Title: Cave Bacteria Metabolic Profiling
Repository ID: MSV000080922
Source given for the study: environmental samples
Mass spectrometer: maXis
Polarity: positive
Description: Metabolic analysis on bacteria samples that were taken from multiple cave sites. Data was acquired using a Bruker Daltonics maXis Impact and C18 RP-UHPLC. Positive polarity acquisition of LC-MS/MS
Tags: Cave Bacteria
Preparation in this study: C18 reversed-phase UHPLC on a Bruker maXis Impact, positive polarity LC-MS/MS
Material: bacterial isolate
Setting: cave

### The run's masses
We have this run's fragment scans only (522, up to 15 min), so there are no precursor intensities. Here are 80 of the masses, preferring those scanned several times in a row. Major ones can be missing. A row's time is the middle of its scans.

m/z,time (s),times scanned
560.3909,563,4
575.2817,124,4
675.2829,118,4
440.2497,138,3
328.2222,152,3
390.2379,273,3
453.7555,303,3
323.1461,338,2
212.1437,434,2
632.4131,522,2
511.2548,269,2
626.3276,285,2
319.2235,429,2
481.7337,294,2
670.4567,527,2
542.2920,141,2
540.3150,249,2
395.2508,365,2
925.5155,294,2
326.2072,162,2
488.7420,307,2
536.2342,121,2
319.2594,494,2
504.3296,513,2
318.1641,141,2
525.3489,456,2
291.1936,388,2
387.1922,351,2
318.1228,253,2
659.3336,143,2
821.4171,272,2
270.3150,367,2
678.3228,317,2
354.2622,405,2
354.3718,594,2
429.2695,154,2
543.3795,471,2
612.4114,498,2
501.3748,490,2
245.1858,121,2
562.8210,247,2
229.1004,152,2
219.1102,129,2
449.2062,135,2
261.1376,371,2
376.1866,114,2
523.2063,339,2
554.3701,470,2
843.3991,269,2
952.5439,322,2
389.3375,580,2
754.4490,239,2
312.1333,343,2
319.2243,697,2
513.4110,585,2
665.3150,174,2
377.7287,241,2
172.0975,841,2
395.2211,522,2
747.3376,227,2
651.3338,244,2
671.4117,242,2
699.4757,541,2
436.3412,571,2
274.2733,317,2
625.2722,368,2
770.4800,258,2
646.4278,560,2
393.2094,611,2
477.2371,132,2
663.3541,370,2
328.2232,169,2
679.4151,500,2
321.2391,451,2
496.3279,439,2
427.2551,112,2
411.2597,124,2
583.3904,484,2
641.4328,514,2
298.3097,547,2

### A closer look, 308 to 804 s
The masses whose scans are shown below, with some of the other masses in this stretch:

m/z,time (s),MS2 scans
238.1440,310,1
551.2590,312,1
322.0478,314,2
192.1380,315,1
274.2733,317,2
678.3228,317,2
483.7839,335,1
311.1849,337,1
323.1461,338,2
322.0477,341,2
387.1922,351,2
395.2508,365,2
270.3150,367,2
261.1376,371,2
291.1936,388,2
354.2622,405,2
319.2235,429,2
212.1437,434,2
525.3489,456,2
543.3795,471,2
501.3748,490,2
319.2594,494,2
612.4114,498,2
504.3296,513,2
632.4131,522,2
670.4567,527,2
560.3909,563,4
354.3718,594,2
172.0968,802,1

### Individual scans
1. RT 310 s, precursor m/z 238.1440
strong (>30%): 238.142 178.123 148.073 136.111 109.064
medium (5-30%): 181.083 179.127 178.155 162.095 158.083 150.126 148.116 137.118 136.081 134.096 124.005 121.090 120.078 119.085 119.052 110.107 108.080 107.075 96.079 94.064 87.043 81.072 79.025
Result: Ion formula probably C13H20NO3+. (p = 0.54).
Fragment ions:
238.142 C13H20NO3+ precursor
178.123 C11H16NO+ (loss of C2H4O2)
158.083 C7H12NO3+ (loss of C6H8)
136.111 C9H14N+
134.096 C9H12N+
119.085 C9H11+
109.064 C7H9O+
108.080 C7H10N+
96.079 C6H10N+
94.064 C6H8N+
87.043 C4H7O2+

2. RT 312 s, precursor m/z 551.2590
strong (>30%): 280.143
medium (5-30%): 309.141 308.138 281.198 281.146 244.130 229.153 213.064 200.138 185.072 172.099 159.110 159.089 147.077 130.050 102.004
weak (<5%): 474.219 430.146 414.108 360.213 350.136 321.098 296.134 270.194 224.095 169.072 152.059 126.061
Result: Likely formula C28H34N6O6 ([M+H]+, ion C28H35N6O6+). (p = 0.87). Likely class: Carboxylic acids and derivatives. A better scan would help confirm this.
Fragment ions:
474.219 C26H28N5O4+ (loss of C2H7NO2)
321.098 C17H13N4O3+
296.134 C12H18N5O4+
244.130 C10H18N3O4+
229.153 C11H21N2O3+
224.095 C12H10N5+
185.072 C11H9N2O+
147.077 C5H11N2O3+
130.050 C5H8NO3+

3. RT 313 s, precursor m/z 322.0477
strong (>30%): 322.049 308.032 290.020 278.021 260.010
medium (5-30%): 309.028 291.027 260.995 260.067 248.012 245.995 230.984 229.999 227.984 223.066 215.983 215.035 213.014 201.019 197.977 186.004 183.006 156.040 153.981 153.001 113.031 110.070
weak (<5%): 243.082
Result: Losses from the precursor: CH4O to 290.020, C3H9NO2 to 230.984. Ranked ion formulas (unconfirmed): C13H12N3O5S+ 0.17.

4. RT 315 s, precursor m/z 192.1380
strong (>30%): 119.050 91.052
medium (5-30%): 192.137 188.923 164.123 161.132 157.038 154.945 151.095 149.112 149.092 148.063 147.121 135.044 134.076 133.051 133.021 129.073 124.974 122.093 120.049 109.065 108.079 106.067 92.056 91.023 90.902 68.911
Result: Likely formula C12H17NO ([M+H]+, ion C12H18NO+). (p = 0.89).
Fragment ions:
192.137 C12H18NO+ precursor
119.050 C8H7O+ (loss of C4H11N)
109.065 C7H9O+ (loss of C5H9N)
106.067 C7H8N+ (loss of C5H10O)
91.052 C7H7+
Possible structures for C12H17NO [M+H]+ (probability):
DEET, CCN(CC)C(=O)c1cccc(C)c1 (24%)
something else (76%)

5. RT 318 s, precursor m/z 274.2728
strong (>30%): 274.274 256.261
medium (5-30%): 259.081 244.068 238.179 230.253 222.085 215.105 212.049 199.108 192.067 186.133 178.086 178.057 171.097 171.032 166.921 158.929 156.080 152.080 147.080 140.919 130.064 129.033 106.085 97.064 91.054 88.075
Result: Composition C16H36NO2+; not identified further. A better scan would help confirm this.

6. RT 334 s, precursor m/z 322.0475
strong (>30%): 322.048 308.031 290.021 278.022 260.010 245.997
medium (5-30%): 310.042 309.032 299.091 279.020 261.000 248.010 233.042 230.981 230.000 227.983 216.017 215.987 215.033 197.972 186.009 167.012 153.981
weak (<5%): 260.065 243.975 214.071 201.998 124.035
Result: Losses from the precursor: CH4O to 290.021. Ranked ion formulas (unconfirmed): C13H12N3O5S+ 0.11.

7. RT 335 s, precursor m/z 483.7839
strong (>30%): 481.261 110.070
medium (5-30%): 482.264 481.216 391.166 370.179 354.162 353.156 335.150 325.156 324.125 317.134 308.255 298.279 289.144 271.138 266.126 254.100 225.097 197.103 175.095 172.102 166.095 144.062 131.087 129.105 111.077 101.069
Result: Low-mass fragments fit 101.069 C4H9N2O+.

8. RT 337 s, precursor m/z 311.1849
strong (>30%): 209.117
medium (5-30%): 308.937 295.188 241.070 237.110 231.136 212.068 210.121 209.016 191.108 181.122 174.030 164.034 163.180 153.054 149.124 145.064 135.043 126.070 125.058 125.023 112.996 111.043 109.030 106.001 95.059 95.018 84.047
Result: Likely formula C17H26O5 ([M+H]+, ion C17H27O5+). A better scan would help confirm this. (p = 0.75).
Fragment ions:
237.110 C13H17O4+ (loss of C4H10O)
231.136 C15H19O2+
209.117 C12H17O3+
191.108 C12H15O2+
181.122 C11H17O2+
153.054 C8H9O3+
145.064 C10H9O+
135.043 C8H7O2+
125.023 C6H5O3+
111.043 C6H7O2+
109.030 C6H5O2+
Possible structures for C17H26O5 [M+H]+ (probability):
COCCCOc1cc(CC(C(=O)O)C(C)C)ccc1OC (21%)
COc1cc(OCCC(OC)OC)cc2c1CCC(C)(C)O2 (3%)
something else (76%)

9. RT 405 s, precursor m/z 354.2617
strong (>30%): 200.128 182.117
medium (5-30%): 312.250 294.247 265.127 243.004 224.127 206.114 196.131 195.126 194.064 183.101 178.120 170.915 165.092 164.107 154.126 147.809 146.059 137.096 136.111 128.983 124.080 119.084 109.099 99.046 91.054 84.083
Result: Composition C20H36NO4+; not identified further. (p = 1.00).
Fragment ions:
312.250 C18H34NO3+ (loss of C2H2O)
224.127 C12H18NO3+
200.128 C10H18NO3+
196.131 C11H18NO2+
183.101 C10H15O3+
182.117 C10H16NO2+
165.092 C10H13O2+
164.107 C10H14NO+
146.059 C9H8NO+
137.096 C9H13O+
136.111 C9H14N+
119.084 C9H11+
91.054 C7H7+

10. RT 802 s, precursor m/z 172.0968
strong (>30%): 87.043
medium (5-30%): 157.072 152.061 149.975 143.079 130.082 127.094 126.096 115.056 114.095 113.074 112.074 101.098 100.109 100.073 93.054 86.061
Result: Likely formula C8H13NO3 ([M+H]+, ion C8H14NO3+). (p = 0.93).
Fragment ions:
112.074 C6H10NO+ (loss of C2H4O2)
101.098 C6H13O+ (loss of C2HNO2)
93.054 C3H9O3+ (loss of C5H5N)
87.043 C4H7O2+ (loss of C4H7NO)
86.061 C4H8NO+ (loss of C4H6O2)

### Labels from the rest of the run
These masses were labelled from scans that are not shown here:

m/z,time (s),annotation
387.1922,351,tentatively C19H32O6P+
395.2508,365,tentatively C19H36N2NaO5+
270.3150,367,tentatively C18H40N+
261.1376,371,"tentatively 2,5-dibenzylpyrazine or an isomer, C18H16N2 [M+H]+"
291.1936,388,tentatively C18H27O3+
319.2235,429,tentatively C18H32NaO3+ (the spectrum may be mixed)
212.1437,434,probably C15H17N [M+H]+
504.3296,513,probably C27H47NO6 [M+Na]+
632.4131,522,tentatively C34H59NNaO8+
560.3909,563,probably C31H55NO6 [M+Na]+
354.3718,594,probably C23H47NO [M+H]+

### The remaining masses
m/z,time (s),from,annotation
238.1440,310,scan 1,tentatively C13H20NO3+
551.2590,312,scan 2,probably C28H34N6O6 [M+H]+
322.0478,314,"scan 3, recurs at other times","unknown (perhaps background, or a peak's tail)"
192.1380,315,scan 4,probably C12H17NO [M+H]+
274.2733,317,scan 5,probably C16H36NO2+
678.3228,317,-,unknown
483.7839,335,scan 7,unknown
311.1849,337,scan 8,probably C17H26O5 [M+H]+
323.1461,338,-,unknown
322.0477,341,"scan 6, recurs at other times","unknown (perhaps background, or a peak's tail)"
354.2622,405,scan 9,C20H36NO4+
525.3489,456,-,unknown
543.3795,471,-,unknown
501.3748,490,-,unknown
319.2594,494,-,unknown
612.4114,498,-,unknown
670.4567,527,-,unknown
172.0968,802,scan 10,probably C8H13NO3 [M+H]+